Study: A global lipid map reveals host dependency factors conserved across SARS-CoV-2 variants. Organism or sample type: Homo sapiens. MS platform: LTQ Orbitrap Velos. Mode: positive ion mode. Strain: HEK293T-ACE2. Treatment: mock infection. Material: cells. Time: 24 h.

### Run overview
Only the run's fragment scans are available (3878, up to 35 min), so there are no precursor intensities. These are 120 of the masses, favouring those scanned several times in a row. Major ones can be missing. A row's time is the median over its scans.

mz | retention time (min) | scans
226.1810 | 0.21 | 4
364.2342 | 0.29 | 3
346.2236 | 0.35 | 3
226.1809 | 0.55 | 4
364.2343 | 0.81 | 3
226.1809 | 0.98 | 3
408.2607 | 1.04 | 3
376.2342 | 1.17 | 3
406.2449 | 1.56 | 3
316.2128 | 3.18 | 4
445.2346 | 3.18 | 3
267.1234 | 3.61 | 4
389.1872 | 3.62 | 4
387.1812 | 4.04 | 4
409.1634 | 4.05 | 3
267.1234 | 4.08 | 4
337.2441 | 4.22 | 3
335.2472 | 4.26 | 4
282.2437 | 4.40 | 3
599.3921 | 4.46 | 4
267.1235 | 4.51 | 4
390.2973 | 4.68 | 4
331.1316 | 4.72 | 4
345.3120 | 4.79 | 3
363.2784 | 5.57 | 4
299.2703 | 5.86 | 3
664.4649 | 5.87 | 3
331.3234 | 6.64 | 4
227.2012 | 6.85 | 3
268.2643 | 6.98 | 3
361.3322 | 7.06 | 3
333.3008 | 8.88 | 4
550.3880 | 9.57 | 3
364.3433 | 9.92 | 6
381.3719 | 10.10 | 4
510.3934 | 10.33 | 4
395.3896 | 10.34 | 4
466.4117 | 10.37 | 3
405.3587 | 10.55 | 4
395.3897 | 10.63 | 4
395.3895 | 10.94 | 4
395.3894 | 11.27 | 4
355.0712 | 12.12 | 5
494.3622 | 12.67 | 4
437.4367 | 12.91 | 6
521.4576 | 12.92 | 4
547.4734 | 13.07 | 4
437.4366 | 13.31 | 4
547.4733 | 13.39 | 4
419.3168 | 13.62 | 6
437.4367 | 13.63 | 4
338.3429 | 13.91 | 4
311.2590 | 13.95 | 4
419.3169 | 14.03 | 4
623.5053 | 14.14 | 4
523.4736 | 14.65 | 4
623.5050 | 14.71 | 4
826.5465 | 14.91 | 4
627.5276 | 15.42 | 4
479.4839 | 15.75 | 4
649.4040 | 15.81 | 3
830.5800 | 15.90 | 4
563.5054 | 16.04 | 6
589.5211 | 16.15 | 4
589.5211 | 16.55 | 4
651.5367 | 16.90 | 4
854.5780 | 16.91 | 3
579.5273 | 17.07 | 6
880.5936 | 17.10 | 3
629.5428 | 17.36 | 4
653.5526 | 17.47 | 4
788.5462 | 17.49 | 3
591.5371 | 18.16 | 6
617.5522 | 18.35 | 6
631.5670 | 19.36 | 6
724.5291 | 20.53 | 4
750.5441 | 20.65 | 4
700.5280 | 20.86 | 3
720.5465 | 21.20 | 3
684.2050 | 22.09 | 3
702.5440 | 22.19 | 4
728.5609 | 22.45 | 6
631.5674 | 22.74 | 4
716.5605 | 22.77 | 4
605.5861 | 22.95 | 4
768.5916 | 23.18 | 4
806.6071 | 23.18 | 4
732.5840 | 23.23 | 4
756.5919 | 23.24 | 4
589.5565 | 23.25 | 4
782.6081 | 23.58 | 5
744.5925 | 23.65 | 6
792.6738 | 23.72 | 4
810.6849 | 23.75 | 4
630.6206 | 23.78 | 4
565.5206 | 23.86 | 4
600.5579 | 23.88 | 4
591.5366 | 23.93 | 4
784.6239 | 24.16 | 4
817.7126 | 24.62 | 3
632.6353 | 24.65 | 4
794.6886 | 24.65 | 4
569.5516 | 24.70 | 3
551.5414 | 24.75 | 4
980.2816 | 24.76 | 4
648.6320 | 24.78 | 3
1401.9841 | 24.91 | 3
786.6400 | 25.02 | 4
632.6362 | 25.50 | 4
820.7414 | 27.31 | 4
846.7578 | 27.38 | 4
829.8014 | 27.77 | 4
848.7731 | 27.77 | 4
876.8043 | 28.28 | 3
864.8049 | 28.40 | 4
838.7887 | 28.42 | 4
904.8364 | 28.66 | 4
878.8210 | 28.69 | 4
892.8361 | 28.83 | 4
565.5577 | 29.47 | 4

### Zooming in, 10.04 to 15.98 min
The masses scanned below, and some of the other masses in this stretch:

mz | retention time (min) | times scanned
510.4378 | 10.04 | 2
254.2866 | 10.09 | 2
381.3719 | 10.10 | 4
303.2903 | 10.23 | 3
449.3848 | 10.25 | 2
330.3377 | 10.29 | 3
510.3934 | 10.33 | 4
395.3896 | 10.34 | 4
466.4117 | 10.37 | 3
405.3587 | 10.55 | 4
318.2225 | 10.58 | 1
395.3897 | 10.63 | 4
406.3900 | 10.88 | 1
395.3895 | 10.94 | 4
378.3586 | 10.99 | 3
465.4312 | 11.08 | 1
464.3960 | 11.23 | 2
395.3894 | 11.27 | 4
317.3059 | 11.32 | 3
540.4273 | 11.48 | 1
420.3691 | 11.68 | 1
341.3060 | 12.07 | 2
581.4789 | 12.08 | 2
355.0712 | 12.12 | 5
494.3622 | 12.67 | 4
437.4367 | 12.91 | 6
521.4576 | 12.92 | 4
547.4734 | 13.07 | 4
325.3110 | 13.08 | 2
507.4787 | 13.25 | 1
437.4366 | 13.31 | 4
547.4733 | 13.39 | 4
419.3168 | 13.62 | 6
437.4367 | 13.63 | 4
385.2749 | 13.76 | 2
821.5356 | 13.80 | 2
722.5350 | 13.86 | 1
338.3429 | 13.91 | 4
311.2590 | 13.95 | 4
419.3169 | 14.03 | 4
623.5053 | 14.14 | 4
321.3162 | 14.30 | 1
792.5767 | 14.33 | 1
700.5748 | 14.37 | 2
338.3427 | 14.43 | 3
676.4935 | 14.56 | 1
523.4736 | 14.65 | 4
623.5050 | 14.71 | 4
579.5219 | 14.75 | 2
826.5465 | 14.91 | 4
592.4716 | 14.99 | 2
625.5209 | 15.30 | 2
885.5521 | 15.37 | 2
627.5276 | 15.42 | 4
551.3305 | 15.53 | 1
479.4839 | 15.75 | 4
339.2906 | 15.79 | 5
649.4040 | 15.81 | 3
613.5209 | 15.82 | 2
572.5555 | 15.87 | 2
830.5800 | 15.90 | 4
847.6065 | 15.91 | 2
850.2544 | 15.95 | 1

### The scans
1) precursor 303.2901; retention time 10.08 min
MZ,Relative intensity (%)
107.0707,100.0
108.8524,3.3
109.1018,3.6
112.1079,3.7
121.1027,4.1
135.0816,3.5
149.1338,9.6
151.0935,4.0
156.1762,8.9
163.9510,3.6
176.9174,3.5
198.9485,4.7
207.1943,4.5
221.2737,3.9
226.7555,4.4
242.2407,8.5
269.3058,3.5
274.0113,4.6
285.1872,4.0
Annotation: Ion C18H39O3+, likely [M+H]+ of C18H38O3; structure open. A better scan would help confirm this.
Assigned peaks:
- 149.1338 C11H17+
- 121.1027 C9H13+
- 107.0707 C4H11O3+ loss of C14H28
Structure candidates for C18H38O3 [M+H]+, most likely first:
- 39% 2-(2-tetradecoxyethoxy)ethanol, CCCCCCCCCCCCCCOCCOCCO
- 61% none of these

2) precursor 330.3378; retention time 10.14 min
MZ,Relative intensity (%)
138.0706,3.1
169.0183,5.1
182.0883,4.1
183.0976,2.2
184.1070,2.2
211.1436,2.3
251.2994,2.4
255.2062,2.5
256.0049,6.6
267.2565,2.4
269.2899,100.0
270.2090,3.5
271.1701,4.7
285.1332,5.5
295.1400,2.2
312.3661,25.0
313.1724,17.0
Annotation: Ion formula probably C20H44NO2+. Much of the strong signal is not assigned to this ion.

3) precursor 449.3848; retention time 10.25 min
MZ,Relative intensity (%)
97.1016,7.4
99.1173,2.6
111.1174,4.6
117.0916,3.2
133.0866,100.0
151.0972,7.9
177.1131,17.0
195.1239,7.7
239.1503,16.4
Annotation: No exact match. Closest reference: Laureth-5, CCCCCCCCCCCCOCCOCCOCCOCCOCCO ([M+H]+ 407.3367), shifted by +42.0470 (+C3H6). Ion C25H53O6+, neutral C25H52O6. The link is tentative.
Assigned peaks:
- 239.1503 C10H23O6+
- 195.1239 C8H19O5+
- 151.0972 C6H15O4+
- 117.0916 C6H13O2+
- 111.1174 C8H15+
- 99.1173 C7H15+
- 97.1016 C7H13+

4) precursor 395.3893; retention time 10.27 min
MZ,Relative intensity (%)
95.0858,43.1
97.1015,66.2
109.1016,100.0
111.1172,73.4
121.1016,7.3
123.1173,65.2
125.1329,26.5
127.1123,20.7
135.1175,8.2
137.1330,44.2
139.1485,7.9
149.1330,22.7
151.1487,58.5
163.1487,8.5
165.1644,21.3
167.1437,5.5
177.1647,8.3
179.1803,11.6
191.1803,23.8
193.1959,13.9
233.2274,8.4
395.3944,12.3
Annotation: Ion C26H51O2+, likely [M+H]+ of C26H50O2; structure open.
Assigned peaks:
- 395.3944 C26H51O2+ precursor
- 193.1959 C14H25+
- 191.1803 C14H23+
- 179.1803 C13H23+
- 177.1647 C13H21+
- 167.1437 C11H19O+
- 165.1644 C12H21+
- 163.1487 C12H19+
- 151.1487 C11H19+
- 149.1330 C11H17+
- 139.1485 C10H19+
- 137.1330 C10H17+
- 135.1175 C10H15+
- 127.1123 C8H15O+
- 125.1329 C9H17+
- 123.1173 C9H15+
- 121.1016 C9H13+
- 111.1172 C8H15+
- 109.1016 C8H13+
- 97.1015 C7H13+
- 95.0858 C7H11+

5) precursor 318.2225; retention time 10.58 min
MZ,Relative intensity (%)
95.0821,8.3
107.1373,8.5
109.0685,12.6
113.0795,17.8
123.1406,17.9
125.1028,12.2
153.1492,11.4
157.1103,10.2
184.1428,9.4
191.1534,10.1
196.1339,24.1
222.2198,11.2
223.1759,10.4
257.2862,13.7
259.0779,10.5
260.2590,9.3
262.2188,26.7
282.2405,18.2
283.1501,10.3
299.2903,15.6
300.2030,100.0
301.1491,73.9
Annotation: Formula: undetermined. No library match.

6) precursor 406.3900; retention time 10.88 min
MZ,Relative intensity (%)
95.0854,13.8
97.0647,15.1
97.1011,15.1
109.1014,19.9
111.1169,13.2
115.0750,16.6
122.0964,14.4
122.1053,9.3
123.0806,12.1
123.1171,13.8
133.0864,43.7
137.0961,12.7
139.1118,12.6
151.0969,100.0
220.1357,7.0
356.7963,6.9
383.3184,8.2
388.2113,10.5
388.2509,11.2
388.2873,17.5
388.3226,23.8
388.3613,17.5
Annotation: Low-mass fragments fit 133.0864 C6H13O3+, 123.1171 C9H15+, 122.0964 C8H12N+, 111.1169 C8H15+, 109.1014 C8H13+, 97.1011 C7H13+, 95.0854 C7H11+. Often a marker: 133.0864 (polyethylene glycol unit); isomers are possible. Formula: undetermined. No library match.

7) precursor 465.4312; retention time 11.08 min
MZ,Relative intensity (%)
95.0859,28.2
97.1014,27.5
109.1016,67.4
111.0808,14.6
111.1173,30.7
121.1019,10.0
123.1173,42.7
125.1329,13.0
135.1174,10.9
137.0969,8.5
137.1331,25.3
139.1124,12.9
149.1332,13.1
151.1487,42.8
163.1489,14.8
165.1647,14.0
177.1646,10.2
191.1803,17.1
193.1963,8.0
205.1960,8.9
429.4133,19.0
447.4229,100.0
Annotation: The ion is C30H57O3+.
Assigned peaks:
- 447.4229 C30H55O2+ loss of H2O
- 205.1960 C15H25+
- 193.1963 C14H25+
- 191.1803 C14H23+
- 177.1646 C13H21+
- 165.1647 C12H21+
- 163.1489 C12H19+
- 151.1487 C11H19+
- 149.1332 C11H17+
- 139.1124 C9H15O+
- 137.1331 C10H17+
- 137.0969 C9H13O+
- 135.1174 C10H15+
- 125.1329 C9H17+
- 123.1173 C9H15+
- 121.1019 C9H13+
- 111.1173 C8H15+
- 111.0808 C7H11O+
- 109.1016 C8H13+
- 97.1014 C7H13+
- 95.0859 C7H11+

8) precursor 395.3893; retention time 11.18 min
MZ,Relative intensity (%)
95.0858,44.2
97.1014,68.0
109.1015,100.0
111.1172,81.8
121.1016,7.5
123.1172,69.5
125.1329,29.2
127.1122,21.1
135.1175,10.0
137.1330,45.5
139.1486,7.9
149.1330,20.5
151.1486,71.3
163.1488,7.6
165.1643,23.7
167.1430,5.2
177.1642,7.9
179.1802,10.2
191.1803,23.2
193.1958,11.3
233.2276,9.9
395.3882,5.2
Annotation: Ion C26H51O2+, likely [M+H]+ of C26H50O2; structure open.
Assigned peaks:
- 395.3882 C26H51O2+ precursor
- 193.1958 C14H25+
- 191.1803 C14H23+
- 179.1802 C13H23+
- 177.1642 C13H21+
- 167.1430 C11H19O+
- 165.1643 C12H21+
- 163.1488 C12H19+
- 151.1486 C11H19+
- 149.1330 C11H17+
- 139.1486 C10H19+
- 137.1330 C10H17+
- 135.1175 C10H15+
- 127.1122 C8H15O+
- 125.1329 C9H17+
- 123.1172 C9H15+
- 121.1016 C9H13+
- 111.1172 C8H15+
- 109.1015 C8H13+
- 97.1014 C7H13+
- 95.0858 C7H11+

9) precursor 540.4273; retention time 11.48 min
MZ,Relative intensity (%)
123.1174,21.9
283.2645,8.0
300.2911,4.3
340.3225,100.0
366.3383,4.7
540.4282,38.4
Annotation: The ion is C31H58NO6+. Likely class: Fatty Acyls.
Assigned peaks:
- 540.4282 C31H58NO6+ precursor
- 366.3383 C23H44NO2+ loss of C8H14O4
- 340.3225 C21H42NO2+
- 300.2911 C18H38NO2+
- 283.2645 C18H35O2+
- 123.1174 C9H15+

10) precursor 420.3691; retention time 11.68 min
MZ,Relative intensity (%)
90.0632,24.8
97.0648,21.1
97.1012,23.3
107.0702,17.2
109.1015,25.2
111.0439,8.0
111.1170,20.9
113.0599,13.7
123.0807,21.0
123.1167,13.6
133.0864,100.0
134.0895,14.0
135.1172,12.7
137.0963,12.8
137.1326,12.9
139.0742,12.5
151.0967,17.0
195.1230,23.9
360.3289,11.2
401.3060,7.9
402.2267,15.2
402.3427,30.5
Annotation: Ion formula probably C23H50NO5+. A better scan would help confirm this.
Assigned peaks:
- 195.1230 C8H19O5+
- 151.0967 C6H15O4+
- 137.1326 C10H17+
- 137.0963 C9H13O+
- 135.1172 C10H15+
- 123.1167 C9H15+
- 123.0807 C8H11O+
- 113.0599 C6H9O2+
- 111.1170 C8H15+
- 111.0439 C6H7O2+
- 109.1015 C8H13+
- 107.0702 C4H11O3+
- 97.1012 C7H13+
- 97.0648 C6H9O+

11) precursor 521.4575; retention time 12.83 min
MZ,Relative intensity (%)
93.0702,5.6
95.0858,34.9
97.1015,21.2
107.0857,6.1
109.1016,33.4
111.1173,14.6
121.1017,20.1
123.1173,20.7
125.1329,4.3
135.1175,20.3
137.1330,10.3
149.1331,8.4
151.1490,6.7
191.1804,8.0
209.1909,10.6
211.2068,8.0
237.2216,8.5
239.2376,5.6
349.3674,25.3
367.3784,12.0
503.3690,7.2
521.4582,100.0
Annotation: Ion C33H61O4+, likely [M+H-H2O]+ of C33H62O5; structure open. Likely class: Glycerolipids.
Assigned peaks:
- 521.4582 C33H61O4+ precursor
- 239.2376 C16H31O+
- 237.2216 C16H29O+
- 211.2068 C14H27O+
- 209.1909 C14H25O+
- 191.1804 C14H23+
- 151.1490 C11H19+
- 149.1331 C11H17+
- 137.1330 C10H17+
- 135.1175 C10H15+
- 125.1329 C9H17+
- 123.1173 C9H15+
- 121.1017 C9H13+
- 111.1173 C8H15+
- 109.1016 C8H13+
- 107.0857 C8H11+
- 97.1015 C7H13+
- 95.0858 C7H11+
- 93.0702 C7H9+

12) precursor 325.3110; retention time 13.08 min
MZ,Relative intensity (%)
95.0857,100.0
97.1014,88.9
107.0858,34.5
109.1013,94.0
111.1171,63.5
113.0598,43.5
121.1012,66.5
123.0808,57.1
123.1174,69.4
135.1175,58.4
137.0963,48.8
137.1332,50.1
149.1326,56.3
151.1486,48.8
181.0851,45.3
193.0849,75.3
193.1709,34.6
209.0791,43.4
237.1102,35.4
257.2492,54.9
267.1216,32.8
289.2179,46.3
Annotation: Ion C21H41O2+, likely [M+H]+ of C21H40O2; structure open.
Assigned peaks:
- 257.2492 C16H33O2+ loss of C5H8
- 151.1486 C11H19+ loss of C10H22O2
- 149.1326 C11H17+
- 137.1332 C10H17+ loss of C11H24O2
- 137.0963 C9H13O+
- 135.1175 C10H15+
- 123.1174 C9H15+
- 123.0808 C8H11O+
- 121.1012 C9H13+
- 113.0598 C6H9O2+
- 111.1171 C8H15+
- 109.1013 C8H13+
- 107.0858 C8H11+
- 97.1014 C7H13+
- 95.0857 C7H11+

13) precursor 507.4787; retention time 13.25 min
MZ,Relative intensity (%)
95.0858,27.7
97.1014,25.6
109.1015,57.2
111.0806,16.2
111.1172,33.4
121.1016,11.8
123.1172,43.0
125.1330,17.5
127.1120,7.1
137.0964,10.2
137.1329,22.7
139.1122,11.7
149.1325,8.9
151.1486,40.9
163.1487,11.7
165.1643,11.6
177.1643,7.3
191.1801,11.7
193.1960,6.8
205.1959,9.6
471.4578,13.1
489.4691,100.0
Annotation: The ion is C33H63O3+.
Assigned peaks:
- 489.4691 C33H61O2+ loss of H2O
- 471.4578 C33H59O+ loss of 2 H2O
- 205.1959 C15H25+
- 193.1960 C14H25+
- 191.1801 C14H23+
- 177.1643 C13H21+
- 165.1643 C12H21+
- 163.1487 C12H19+
- 151.1486 C11H19+
- 149.1325 C11H17+
- 139.1122 C9H15O+
- 137.1329 C10H17+
- 137.0964 C9H13O+
- 127.1120 C8H15O+
- 125.1330 C9H17+
- 123.1172 C9H15+
- 121.1016 C9H13+
- 111.1172 C8H15+
- 111.0806 C7H11O+
- 109.1015 C8H13+
- 97.1014 C7H13+
- 95.0858 C7H11+

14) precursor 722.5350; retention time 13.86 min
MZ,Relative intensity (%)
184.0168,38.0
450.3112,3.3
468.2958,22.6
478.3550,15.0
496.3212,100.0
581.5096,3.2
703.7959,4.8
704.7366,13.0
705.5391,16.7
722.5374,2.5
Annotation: Ion formula probably C38H77NO9P+. A better scan would help confirm this. Much of the strong signal is not assigned to this ion.

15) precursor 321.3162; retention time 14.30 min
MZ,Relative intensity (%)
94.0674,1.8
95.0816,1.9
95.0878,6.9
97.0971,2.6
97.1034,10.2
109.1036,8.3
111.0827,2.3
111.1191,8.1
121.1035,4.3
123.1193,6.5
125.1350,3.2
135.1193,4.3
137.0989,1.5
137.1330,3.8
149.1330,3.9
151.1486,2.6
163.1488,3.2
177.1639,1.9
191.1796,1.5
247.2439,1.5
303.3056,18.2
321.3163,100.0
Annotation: The ion is C22H41O+. Another ion of the same compound would help confirm this.

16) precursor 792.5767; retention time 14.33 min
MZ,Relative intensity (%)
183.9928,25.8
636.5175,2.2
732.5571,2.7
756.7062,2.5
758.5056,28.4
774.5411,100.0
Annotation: Ion formula probably C42H83NO10P+. Likely class: Glycerophospholipids.
Assigned peaks:
- 774.5411 C42H79O10P+•
- 183.9928 C7H5O4P+•

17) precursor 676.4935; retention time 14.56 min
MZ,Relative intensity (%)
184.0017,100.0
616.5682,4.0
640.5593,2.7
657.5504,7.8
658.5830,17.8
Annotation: Ion formula probably C36H71NO8P+. Likely class: Glycerophospholipids.
Assigned peaks:
- 184.0017 C3H7NO6P+

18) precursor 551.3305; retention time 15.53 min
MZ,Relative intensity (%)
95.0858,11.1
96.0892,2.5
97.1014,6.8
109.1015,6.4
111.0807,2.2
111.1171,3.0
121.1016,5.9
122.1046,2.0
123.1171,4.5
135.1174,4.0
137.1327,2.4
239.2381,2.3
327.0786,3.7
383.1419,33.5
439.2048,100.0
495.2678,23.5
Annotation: Tentatively bis(2,4-ditert-butylphenyl) phenyl phosphate, CC(C)(C)c1ccc(OP(=O)(Oc2ccccc2)Oc2ccc(C(C)(C)C)cc2C(C)(C)C)c(C(C)(C)C)c1 (C34H47O4P, [M+H]+).
Assigned peaks:
- 495.2678 C30H40O4P+ loss of C4H8
- 439.2048 C26H32O4P+ loss of C8H16
- 383.1419 C22H24O4P+ loss of C12H24
- 123.1171 C9H15+
- 121.1016 C9H13+
- 109.1015 C8H13+
- 97.1014 C7H13+
- 95.0858 C7H11+
Structure candidates for C34H47O4P [M+H]+, most likely first:
- 52% bis(2,4-ditert-butylphenyl) phenyl phosphate, CC(C)(C)c1ccc(OP(=O)(Oc2ccccc2)Oc2ccc(C(C)(C)C)cc2C(C)(C)C)c(C(C)(C)C)c1
- 48% none of these

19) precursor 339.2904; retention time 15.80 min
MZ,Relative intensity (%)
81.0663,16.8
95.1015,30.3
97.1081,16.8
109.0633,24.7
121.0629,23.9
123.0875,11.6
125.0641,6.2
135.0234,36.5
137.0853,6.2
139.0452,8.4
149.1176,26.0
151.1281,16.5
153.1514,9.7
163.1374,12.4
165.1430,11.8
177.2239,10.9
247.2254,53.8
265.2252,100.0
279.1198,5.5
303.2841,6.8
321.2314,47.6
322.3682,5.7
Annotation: Ion formula probably C21H39O3+. A better scan would help confirm this. Much of the strong signal is not assigned to this ion.

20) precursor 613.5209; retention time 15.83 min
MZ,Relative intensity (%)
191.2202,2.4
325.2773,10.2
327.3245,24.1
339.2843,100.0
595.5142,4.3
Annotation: The ion is C40H69O4+. A better scan would help confirm this. Much of the strong signal is not assigned to this ion.

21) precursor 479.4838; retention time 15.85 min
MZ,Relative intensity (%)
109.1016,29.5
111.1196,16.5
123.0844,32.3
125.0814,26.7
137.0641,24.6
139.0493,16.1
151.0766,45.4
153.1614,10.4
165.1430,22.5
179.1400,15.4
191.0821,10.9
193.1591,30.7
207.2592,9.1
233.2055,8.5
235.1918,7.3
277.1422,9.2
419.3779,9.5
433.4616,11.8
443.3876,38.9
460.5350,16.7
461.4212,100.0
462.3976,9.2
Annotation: Low-mass fragments fit 151.0766 C9H11O2+, 109.1016 C8H13+. Formula: undetermined. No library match.

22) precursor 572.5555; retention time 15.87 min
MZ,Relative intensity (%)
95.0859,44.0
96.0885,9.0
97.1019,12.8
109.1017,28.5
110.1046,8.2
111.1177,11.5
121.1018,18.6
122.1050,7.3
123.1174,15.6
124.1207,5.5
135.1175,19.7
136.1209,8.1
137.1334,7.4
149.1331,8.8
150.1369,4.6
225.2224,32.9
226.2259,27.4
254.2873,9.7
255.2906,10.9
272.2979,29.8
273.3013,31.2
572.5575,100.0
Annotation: Low-mass fragments fit 149.1331 C11H17+, 137.1334 C10H17+, 135.1175 C10H15+, 123.1174 C9H15+, 121.1018 C9H13+, 111.1177 C8H15+, 109.1017 C8H13+, 97.1019 C7H13+, 95.0859 C7H11+. Formula: undetermined. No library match.

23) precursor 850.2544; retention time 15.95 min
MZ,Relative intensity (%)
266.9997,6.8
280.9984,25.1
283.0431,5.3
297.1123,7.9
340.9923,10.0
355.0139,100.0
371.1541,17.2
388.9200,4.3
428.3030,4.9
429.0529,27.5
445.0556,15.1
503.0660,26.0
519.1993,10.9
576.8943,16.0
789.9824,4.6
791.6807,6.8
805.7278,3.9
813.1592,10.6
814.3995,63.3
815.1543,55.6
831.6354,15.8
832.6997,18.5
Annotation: Likely siloxane background ion. A better scan would help confirm this.

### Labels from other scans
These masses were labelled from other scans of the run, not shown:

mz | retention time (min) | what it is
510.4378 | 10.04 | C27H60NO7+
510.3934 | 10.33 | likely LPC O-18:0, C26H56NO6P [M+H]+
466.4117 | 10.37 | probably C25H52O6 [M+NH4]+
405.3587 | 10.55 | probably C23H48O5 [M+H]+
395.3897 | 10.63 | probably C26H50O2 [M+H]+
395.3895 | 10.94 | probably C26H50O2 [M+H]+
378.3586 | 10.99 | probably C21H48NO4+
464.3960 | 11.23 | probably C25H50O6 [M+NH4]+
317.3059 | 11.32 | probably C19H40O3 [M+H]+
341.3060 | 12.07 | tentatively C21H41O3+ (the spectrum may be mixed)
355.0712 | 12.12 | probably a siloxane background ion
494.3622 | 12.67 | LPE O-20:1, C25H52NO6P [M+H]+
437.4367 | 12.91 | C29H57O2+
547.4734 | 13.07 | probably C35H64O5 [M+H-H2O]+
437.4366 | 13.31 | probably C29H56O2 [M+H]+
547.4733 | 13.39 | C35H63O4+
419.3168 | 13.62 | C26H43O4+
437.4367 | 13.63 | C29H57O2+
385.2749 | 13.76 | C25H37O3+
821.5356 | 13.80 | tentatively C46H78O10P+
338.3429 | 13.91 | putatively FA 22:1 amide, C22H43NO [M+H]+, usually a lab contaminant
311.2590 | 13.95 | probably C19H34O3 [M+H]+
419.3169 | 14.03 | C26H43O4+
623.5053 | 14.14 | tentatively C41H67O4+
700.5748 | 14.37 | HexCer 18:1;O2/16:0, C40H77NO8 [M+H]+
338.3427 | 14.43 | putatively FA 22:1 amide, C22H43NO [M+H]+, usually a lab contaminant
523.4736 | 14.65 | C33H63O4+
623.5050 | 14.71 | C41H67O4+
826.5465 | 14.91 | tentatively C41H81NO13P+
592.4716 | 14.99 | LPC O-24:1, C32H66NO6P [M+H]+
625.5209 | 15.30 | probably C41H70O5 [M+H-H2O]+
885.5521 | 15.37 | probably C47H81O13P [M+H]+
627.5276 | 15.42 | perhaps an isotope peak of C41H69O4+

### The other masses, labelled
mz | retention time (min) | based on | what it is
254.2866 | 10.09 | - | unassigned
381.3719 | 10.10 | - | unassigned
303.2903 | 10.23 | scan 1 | probably C18H38O3 [M+H]+, in a PEG-type series, so probably a contaminant
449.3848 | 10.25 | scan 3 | probably C25H52O6 [M+H]+
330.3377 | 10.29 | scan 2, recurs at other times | tentatively C20H44NO2+ (the spectrum may be mixed) (perhaps background, or a peak's tail)
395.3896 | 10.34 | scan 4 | probably C26H50O2 [M+H]+
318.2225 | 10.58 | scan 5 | unassigned
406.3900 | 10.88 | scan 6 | unassigned
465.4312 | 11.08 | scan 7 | C30H57O3+
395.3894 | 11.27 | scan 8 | probably C26H50O2 [M+H]+
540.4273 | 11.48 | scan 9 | C31H58NO6+
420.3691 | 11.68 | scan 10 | tentatively C23H50NO5+
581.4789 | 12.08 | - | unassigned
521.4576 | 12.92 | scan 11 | probably C33H62O5 [M+H-H2O]+
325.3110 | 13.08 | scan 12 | probably C21H40O2 [M+H]+
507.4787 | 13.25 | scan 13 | C33H63O3+
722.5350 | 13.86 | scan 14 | tentatively C38H77NO9P+ (the spectrum may be mixed)
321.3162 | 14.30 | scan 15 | probably C22H41O+
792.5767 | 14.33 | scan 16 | tentatively C42H83NO10P+
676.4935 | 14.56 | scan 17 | tentatively C36H71NO8P+
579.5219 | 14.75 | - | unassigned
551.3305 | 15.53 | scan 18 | tentatively bis(2,4-ditert-butylphenyl) phenyl phosphate, C34H47O4P [M+H]+, usually a lab contaminant
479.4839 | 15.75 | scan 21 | unassigned
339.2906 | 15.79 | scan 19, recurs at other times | tentatively C21H39O3+ (the spectrum may be mixed) (perhaps background, or a peak's tail)
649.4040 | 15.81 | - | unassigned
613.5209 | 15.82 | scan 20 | probably C40H69O4+ (the spectrum may be mixed)
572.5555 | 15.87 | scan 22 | unassigned
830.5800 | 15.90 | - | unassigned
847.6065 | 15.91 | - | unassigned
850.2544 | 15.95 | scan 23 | probably a siloxane background ion